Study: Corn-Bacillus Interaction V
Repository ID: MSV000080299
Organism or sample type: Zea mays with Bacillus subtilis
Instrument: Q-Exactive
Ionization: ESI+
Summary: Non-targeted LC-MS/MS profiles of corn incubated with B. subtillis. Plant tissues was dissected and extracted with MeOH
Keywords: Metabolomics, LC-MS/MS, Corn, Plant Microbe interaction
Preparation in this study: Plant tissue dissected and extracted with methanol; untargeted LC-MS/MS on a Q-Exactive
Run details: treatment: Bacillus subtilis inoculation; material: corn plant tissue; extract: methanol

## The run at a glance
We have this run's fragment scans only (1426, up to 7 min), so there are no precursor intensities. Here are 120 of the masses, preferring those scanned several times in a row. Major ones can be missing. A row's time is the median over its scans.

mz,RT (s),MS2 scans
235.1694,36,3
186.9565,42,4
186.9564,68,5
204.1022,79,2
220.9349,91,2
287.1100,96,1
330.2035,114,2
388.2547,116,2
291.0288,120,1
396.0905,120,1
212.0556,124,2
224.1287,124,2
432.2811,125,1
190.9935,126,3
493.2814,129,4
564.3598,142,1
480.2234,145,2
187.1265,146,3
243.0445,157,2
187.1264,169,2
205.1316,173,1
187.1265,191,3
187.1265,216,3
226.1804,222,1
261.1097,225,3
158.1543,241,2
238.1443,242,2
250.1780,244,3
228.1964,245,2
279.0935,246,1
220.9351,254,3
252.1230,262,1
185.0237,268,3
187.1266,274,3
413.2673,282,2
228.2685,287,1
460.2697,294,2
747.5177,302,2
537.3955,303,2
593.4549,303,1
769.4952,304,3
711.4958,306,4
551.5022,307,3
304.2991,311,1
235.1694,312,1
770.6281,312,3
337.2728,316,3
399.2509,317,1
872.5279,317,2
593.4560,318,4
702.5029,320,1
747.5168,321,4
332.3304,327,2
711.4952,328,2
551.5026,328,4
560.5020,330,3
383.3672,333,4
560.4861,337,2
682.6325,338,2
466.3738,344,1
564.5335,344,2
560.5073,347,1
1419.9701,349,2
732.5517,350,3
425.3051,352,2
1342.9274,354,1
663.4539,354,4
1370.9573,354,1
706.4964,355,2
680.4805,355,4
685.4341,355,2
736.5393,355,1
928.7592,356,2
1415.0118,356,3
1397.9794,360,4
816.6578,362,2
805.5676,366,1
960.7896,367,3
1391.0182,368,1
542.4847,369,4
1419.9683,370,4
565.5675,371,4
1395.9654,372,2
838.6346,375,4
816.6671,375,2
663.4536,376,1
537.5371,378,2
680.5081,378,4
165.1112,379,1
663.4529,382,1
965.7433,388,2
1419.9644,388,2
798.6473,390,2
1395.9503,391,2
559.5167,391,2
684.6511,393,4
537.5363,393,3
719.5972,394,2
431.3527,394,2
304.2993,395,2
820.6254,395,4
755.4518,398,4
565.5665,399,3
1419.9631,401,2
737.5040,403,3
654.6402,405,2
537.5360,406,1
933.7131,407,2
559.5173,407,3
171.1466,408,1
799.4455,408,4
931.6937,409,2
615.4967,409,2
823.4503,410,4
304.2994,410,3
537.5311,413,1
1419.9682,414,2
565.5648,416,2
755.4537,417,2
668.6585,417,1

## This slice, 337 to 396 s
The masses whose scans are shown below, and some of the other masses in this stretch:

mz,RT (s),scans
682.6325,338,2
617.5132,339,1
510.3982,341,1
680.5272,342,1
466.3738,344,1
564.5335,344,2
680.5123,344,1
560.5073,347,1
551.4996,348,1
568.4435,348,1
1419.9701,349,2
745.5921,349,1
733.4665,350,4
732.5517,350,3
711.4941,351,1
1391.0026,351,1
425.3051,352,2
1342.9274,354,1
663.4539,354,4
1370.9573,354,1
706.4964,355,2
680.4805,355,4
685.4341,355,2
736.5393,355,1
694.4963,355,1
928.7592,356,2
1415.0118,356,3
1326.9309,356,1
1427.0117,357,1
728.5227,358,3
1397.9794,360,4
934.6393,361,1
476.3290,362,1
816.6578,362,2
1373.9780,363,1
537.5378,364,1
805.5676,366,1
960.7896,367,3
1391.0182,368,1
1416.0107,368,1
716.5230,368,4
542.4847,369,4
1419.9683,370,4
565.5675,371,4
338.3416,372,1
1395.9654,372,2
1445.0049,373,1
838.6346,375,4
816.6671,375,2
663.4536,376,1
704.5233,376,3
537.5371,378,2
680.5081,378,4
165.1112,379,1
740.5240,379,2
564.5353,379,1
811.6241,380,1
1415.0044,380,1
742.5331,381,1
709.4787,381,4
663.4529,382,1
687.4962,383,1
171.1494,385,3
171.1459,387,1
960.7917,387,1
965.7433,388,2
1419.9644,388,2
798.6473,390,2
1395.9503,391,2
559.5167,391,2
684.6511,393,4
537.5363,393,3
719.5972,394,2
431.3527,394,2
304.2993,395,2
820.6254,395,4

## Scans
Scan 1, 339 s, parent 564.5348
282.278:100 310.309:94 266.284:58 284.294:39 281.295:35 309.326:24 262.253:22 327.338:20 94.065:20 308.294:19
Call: Tentatively the lipid Cer 36:2;O2 (C36H69NO3, [M+H]+).
Assigned peaks: 94.065 = C6H8N+ | 262.253 = C18H32N+ | 266.284 = C18H36N+ | 282.278 = C18H36NO+ | 284.294 = C18H38NO+ | 308.294 = C20H38NO+ | 310.309 = C20H40NO+

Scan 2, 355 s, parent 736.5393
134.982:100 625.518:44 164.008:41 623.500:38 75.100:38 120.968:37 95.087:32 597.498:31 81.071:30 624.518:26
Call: Small ions: 95.087 C7H11+, 81.071 C6H9+. No confident formula. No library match.

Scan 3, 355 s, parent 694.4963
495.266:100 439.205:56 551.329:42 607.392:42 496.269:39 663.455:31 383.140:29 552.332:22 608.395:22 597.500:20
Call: Neutral losses: CH5N to 663.455. No confident formula. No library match.

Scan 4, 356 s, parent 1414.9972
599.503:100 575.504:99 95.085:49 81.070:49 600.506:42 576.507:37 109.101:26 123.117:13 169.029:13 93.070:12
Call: Small ions: 123.117 C9H15+, 109.101 C8H13+, 95.085 C7H11+, 93.070 C7H9+, 81.070 C6H9+. No confident formula. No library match.

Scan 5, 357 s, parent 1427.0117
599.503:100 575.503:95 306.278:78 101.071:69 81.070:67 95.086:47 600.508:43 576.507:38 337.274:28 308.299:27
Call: Small ions: 101.071 C4H9N2O+, 95.086 C7H11+, 81.070 C6H9+. No confident formula. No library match.

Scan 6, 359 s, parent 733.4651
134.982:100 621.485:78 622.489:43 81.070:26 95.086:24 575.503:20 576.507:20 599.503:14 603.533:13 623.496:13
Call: Small ions: 95.086 C7H11+, 81.070 C6H9+. No confident formula. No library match.

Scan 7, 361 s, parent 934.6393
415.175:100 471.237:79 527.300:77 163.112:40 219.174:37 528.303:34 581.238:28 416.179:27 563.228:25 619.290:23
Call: [M+NH4]+ of C56H84O10, probably CC(C)(C)c1cc(CCC(=O)OCC(CO)(COC(=O)CCc2cc(C(C)(C)C)c(O)c(C(C)(C)C)c2)COC(=O)CCc2cc(C(C)(C)C)c(O)c(C(C)(C)C)c2)cc(C(C)(C)C)c1O.
Chance of each structure for C56H84O10 [M+NH4]+: CC(C)(C)c1cc(CCC(=O)OCC(CO)(COC(=O)CCc2cc(C(C)(C)C)c(O)c(C(C)(C)C)c2)COC(=O)CCc2cc(C(C)(C)C)c(O)c(C(C)(C)C)c2)cc(C(C)(C)C)c1O: 0.74 | other: 0.26
Assigned peaks: 163.112 = C11H15O+ | 219.174 = C15H23O+ | 415.175 = C23H27O7+ | 471.237 = C27H35O7+ | 527.300 = C31H43O7+ | 581.238 = C32H37O10+

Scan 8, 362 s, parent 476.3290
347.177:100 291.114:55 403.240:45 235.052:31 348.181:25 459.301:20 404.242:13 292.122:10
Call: Tentatively bis(2,4-ditert-butylphenyl) hydrogen phosphite, CC(C)(C)c1ccc(OP(O)Oc2ccc(C(C)(C)C)cc2C(C)(C)C)c(C(C)(C)C)c1 (C28H43O3P, [M+NH4]+). Likely class: Benzene and substituted derivatives.
Chance of each structure for C28H43O3P [M+NH4]+: bis(2,4-ditert-butylphenyl) hydrogen phosphite, CC(C)(C)c1ccc(OP(O)Oc2ccc(C(C)(C)C)cc2C(C)(C)C)c(C(C)(C)C)c1: 0.59 | other: 0.41
Assigned peaks: 235.052 = C12H12O3P+ | 291.114 = C16H20O3P+ | 347.177 = C20H28O3P+ | 403.240 = C24H36O3P+ loss of C4H11N | 459.301 = C28H44O3P+ loss of NH3

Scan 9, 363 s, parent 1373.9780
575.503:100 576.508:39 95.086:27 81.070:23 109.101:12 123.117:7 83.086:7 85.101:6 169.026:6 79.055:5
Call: Tentative composition C76H143O16P2+. Much of the strong signal is not assigned to this ion.

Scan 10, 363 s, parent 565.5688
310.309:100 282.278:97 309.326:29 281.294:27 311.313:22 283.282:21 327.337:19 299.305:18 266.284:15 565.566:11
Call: Likely N-[2-(hexadecanoylamino)ethyl]octadecanamide, CCCCCCCCCCCCCCCCCC(=O)NCCNC(=O)CCCCCCCCCCCCCCC or a close isomer (C36H72N2O2, [M+H]+).
Assigned peaks: 266.284 = C18H36N+ | 281.294 = C18H37N2+ | 282.278 = C18H36NO+ | 299.305 = C18H39N2O+ | 309.326 = C20H41N2+ | 310.309 = C20H40NO+ | 327.337 = C20H43N2O+ | 565.566 = C36H73N2O2+ (precursor)

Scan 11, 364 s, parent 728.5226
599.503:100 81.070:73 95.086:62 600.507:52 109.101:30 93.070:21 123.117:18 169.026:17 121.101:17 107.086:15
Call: Tentative composition C40H75NO8P+.
Assigned peaks: 81.070 = C6H9+ | 93.070 = C7H9+ | 95.086 = C7H11+ | 107.086 = C8H11+ | 109.101 = C8H13+ | 121.101 = C9H13+ | 123.117 = C9H15+ | 169.026 = C4H10O5P+ | 599.503 = C39H67O4+

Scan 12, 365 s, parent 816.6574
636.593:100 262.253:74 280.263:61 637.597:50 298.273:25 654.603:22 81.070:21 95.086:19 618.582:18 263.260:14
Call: C46H90NO10+; most likely C46H89NO10 as [M+H]+. No structure assigned.
Assigned peaks: 81.070 = C6H9+ | 95.086 = C7H11+ | 262.253 = C18H32N+ | 280.263 = C18H34NO+ | 298.273 = C18H36NO2+ | 618.582 = C40H76NO3+ | 636.593 = C40H78NO4+ | 654.603 = C40H80NO5+

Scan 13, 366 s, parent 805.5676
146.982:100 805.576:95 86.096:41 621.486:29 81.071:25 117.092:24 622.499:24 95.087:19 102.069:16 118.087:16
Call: Small ions: 95.087 C7H11+, 86.096 C5H12N+, 81.071 C6H9+. No confident formula. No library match.

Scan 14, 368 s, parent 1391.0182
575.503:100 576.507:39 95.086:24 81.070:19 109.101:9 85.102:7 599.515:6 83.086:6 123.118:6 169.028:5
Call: The ion is C76H146NO16P2+. Another ion of the same compound would help confirm this. Much of the strong signal is not assigned to this ion.

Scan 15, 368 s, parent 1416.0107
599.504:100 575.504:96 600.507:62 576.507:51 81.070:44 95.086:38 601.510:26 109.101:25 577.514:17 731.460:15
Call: Small ions: 109.101 C8H13+, 95.086 C7H11+, 81.070 C6H9+. No confident formula. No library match.

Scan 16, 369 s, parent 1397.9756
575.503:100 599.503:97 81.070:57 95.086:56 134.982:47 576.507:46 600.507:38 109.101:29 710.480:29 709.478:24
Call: Small ions: 109.101 C8H13+, 95.086 C7H11+, 81.070 C6H9+. No confident formula. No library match.

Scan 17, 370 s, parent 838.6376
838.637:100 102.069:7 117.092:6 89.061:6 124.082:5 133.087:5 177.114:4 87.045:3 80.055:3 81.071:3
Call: Tentative composition C46H89NNaO10+. Another ion of the same compound would help confirm this.

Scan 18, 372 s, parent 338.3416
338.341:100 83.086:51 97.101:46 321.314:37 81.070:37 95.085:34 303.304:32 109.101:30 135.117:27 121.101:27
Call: C22H44NO+; most likely C22H43NO as [M+H]+. No structure assigned. Likely class: Fatty Acyls.
Assigned peaks: 81.070 = C6H9+ | 83.086 = C6H11+ | 95.085 = C7H11+ | 97.101 = C7H13+ | 109.101 = C8H13+ | 121.101 = C9H13+ | 135.117 = C10H15+ | 303.304 = C22H39+ loss of H2O + NH3 | 321.314 = C22H41O+ loss of NH3 | 338.341 = C22H44NO+ (precursor)

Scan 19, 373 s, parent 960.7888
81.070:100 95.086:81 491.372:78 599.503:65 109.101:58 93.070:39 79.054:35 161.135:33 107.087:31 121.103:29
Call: Small ions: 109.101 C8H13+, 107.087 C8H11+, 95.086 C7H11+, 93.070 C7H9+, 81.070 C6H9+, 79.054 C6H7+. No confident formula. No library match.

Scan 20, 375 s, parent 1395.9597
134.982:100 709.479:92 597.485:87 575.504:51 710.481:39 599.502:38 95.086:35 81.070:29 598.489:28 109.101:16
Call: The ion is C76H142NaO16P2+. Another ion of the same compound would help confirm this. Much of the strong signal is not assigned to this ion.

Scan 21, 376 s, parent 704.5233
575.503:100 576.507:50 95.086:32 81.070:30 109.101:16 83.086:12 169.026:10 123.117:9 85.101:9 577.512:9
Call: The ion is C38H75NO8P+. Likely class: Glycerophospholipids.
Assigned peaks: 81.070 = C6H9+ | 83.086 = C6H11+ | 85.101 = C6H13+ | 95.086 = C7H11+ | 109.101 = C8H13+ | 123.117 = C9H15+ | 169.026 = C4H10O5P+ | 575.503 = C37H67O4+

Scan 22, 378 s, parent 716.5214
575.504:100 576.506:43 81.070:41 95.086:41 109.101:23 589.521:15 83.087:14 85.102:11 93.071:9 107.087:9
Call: PE 34:2, C39H74NO8P, [M+H]+; phosphatidylethanolamine by its class-specific fragments.
Assigned peaks: 81.070 = C6H9+ | 83.087 = C6H11+ | 85.102 = C6H13+ | 93.071 = C7H9+ | 95.086 = C7H11+ | 109.101 = C8H13+ | 575.504 = C37H67O4+ | 589.521 = C38H69O4+

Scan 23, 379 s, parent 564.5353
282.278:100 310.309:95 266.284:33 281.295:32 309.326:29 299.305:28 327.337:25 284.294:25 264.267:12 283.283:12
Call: Tentatively the lipid Cer 36:2;O2 (C36H69NO3, [M+H]+). This scan alone may not settle the call.
Assigned peaks: 264.267 = C18H34N+ | 266.284 = C18H36N+ | 282.278 = C18H36NO+ | 284.294 = C18H38NO+ | 310.309 = C20H40NO+

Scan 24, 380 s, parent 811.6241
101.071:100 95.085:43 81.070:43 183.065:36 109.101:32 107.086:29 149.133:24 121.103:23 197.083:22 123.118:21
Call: Small ions: 149.133 C11H17+, 109.101 C8H13+, 107.086 C8H11+, 101.071 C4H9N2O+, 95.085 C7H11+, 81.070 C6H9+. No confident formula. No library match.

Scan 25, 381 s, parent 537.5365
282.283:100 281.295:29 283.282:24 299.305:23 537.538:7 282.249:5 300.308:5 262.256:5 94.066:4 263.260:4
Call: Tentative composition C34H69N2O2+. The call may need more than this one scan. Much of the strong signal is not assigned to this ion.

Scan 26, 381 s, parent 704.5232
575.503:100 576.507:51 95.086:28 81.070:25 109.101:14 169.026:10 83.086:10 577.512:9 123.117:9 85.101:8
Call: The ion is C38H75NO8P+. Likely class: Glycerophospholipids.
Assigned peaks: 81.070 = C6H9+ | 83.086 = C6H11+ | 85.101 = C6H13+ | 95.086 = C7H11+ | 109.101 = C8H13+ | 123.117 = C9H15+ | 169.026 = C4H10O5P+ | 575.503 = C37H67O4+

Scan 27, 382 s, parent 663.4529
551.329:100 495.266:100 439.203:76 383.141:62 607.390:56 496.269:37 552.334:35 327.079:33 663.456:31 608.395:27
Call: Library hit: Tris(2,4-di-tert-butylphenyl)phosphate; C42H63O4P; [M+H]+; CC(C)(C)c1ccc(OP(=O)(Oc2ccc(C(C)(C)C)cc2C(C)(C)C)Oc2ccc(C(C)(C)C)cc2C(C)(C)C)c(C(C)(C)C)c1. Class: Organic acids and derivatives > Organic phosphoric acids and derivatives.
Assigned peaks: 327.079 = C18H16O4P+ | 383.141 = C22H24O4P+ | 439.203 = C26H32O4P+ | 495.266 = C30H40O4P+ | 551.329 = C34H48O4P+ | 607.390 = C38H56O4P+ loss of C4H8 | 663.456 = C42H64O4P+ (precursor)

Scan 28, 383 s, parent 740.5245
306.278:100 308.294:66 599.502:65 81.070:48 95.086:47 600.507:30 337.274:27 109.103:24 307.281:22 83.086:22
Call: Lipid: PE 36:4 (C41H74NO8P, [M+H]+).
Assigned peaks: 81.070 = C6H9+ | 83.086 = C6H11+ | 95.086 = C7H11+ | 306.278 = C20H36NO+ | 308.294 = C20H38NO+ | 337.274 = C21H37O3+ | 599.502 = C39H67O4+

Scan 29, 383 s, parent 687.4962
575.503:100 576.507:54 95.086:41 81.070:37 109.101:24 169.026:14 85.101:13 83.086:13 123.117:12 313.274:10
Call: C38H72O8P+; most likely C38H71O8P as [M+H]+. No structure assigned. Likely class: Glycerophospholipids.
Assigned peaks: 81.070 = C6H9+ | 83.086 = C6H11+ | 85.101 = C6H13+ | 95.086 = C7H11+ | 109.101 = C8H13+ | 123.117 = C9H15+ | 169.026 = C4H10O5P+ | 313.274 = C19H37O3+ | 575.503 = C37H67O4+

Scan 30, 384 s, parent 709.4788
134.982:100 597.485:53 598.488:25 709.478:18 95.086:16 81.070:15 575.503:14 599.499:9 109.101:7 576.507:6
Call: C38H71NaO8P+; most likely C38H71O8P as [M+Na]+. No structure assigned.
Assigned peaks: 81.070 = C6H9+ | 95.086 = C7H11+ | 109.101 = C8H13+ | 134.982 = CH5NaO4P+ | 599.499 = C37H68NaO4+ | 709.478 = C38H71NaO8P+ (precursor)

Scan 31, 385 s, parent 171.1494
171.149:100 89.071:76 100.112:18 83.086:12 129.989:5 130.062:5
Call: C9H19N2O+; most likely C9H18N2O as [M+H]+. No structure assigned.
Chance of each structure for C9H18N2O [M+H]+: 1-Cyclohexyl-3-ethylurea, CCNC(=O)NC1CCCCC1: 0.24 | 2-amino-N-cyclohexylpropanamide, CC(N)C(=O)NC1CCCCC1: 0.07 | other: 0.69
Assigned peaks: 83.086 = C6H11+ loss of C3H8N2O | 89.071 = C3H9N2O+ loss of C6H10 | 100.112 = C6H14N+ loss of C3H5NO | 171.149 = C9H19N2O+ (precursor)

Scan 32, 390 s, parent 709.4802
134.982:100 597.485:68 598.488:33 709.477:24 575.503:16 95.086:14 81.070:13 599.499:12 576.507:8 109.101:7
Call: C38H71NaO8P+; most likely C38H71O8P as [M+Na]+. No structure assigned.
Assigned peaks: 81.070 = C6H9+ | 95.086 = C7H11+ | 109.101 = C8H13+ | 134.982 = CH5NaO4P+ | 599.499 = C37H68NaO4+ | 709.477 = C38H71NaO8P+ (precursor)

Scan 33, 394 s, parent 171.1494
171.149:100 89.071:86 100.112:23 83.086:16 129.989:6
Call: C9H19N2O+; most likely C9H18N2O as [M+H]+. No structure assigned.
Chance of each structure for C9H18N2O [M+H]+: 1-Cyclohexyl-3-ethylurea, CCNC(=O)NC1CCCCC1: 0.24 | 2-amino-N-cyclohexylpropanamide, CC(N)C(=O)NC1CCCCC1: 0.07 | other: 0.69
Assigned peaks: 83.086 = C6H11+ loss of C3H8N2O | 89.071 = C3H9N2O+ loss of C6H10 | 100.112 = C6H14N+ loss of C3H5NO | 171.149 = C9H19N2O+ (precursor)

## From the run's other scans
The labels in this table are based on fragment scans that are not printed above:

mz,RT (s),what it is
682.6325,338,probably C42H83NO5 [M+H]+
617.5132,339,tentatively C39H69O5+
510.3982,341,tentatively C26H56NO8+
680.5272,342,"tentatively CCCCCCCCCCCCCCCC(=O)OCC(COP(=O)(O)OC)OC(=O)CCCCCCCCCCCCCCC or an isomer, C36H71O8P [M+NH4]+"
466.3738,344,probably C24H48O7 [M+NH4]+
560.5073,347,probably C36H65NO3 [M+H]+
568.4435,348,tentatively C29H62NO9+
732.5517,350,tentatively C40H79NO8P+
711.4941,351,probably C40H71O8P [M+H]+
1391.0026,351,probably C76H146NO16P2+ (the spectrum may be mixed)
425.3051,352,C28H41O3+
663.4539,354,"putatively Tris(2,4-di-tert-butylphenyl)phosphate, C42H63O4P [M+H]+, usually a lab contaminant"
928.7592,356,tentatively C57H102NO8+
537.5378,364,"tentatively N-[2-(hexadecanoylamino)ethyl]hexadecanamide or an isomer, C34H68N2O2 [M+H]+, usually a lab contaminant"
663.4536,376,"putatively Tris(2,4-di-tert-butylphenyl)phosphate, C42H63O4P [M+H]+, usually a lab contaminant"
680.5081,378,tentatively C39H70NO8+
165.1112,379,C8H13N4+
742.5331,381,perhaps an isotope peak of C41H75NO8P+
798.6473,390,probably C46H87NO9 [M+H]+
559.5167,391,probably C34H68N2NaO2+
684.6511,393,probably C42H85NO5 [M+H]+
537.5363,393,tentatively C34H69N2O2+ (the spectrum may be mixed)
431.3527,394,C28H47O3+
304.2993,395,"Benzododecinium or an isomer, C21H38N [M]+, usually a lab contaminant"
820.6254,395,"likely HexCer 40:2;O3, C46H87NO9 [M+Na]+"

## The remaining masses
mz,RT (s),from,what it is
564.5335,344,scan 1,"tentatively Cer 36:2;O2, C36H69NO3 [M+H]+"
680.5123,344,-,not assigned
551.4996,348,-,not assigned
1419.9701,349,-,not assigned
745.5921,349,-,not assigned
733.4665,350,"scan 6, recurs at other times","not assigned (perhaps background, or a peak's tail)"
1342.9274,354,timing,"probably [2M+NH4]+ of the molecule that gives 663.4539 (putatively Tris(2,4-di-tert-butylphenyl)phosphate), usually a lab contaminant"
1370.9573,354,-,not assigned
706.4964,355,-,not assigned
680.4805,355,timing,"probably [M+NH4]+ of the molecule that gives 663.4539 (putatively Tris(2,4-di-tert-butylphenyl)phosphate), usually a lab contaminant"
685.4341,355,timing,"probably [M+Na]+ of the molecule that gives 663.4539 (putatively Tris(2,4-di-tert-butylphenyl)phosphate), usually a lab contaminant"
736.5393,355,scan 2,not assigned
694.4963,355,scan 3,not assigned
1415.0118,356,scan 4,not assigned
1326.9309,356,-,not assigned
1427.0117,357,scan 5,not assigned
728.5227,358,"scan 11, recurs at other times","tentatively C40H75NO8P+ (perhaps background, or a peak's tail)"
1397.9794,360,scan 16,not assigned
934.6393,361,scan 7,"likely CC(C)(C)c1cc(CCC(=O)OCC(CO)(COC(=O)CCc2cc(C(C)(C)C)c(O)c(C(C)(C)C)c2)COC(=O)CCc2cc(C(C)(C)C)c(O)c(C(C)(C)C)c2)cc(C(C)(C)C)c1O, C56H84O10 [M+NH4]+, usually a lab contaminant"
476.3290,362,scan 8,"tentatively bis(2,4-ditert-butylphenyl) hydrogen phosphite, C28H43O3P [M+NH4]+, usually a lab contaminant"
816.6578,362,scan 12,probably C46H89NO10 [M+H]+
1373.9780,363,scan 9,tentatively C76H143O16P2+ (the spectrum may be mixed)
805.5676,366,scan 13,not assigned
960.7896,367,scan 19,not assigned
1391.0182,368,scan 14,probably C76H146NO16P2+ (the spectrum may be mixed)
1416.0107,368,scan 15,not assigned
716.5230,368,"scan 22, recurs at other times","PE 34:2, C39H74NO8P [M+H]+ (perhaps background, or a peak's tail)"
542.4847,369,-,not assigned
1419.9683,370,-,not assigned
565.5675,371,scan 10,"likely N-[2-(hexadecanoylamino)ethyl]octadecanamide or an isomer, C36H72N2O2 [M+H]+, usually a lab contaminant"
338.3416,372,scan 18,probably C22H43NO [M+H]+
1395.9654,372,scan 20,probably C76H142NaO16P2+ (the spectrum may be mixed)
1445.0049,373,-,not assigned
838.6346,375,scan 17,tentatively C46H89NNaO10+
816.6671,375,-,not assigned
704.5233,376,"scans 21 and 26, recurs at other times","C38H75NO8P+ (perhaps background, or a peak's tail)"
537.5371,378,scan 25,tentatively C34H69N2O2+ (the spectrum may be mixed)
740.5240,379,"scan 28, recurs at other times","PE 36:4, C41H74NO8P [M+H]+ (perhaps background, or a peak's tail)"
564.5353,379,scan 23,"tentatively Cer 36:2;O2, C36H69NO3 [M+H]+"
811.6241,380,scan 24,not assigned
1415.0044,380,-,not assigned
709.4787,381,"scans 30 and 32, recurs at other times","probably C38H71O8P [M+Na]+ (perhaps background, or a peak's tail)"
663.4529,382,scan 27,"putatively Tris(2,4-di-tert-butylphenyl)phosphate, C42H63O4P [M+H]+, usually a lab contaminant"
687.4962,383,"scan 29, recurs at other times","probably C38H71O8P [M+H]+ (perhaps background, or a peak's tail)"
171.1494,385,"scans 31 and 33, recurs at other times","probably C9H18N2O [M+H]+ (perhaps background, or a peak's tail)"
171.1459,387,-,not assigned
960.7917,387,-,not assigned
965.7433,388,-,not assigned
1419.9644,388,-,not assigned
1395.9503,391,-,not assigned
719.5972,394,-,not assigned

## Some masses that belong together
- At 354 s, 4 masses probably come from one molecule, putatively Tris(2,4-di-tert-butylphenyl)phosphate (C42H63O4P), usually a lab contaminant: 663.4539 [M+H]+, 685.4341 [M+Na]+, 680.4805 [M+NH4]+ and 1342.9274 [2M+NH4]+.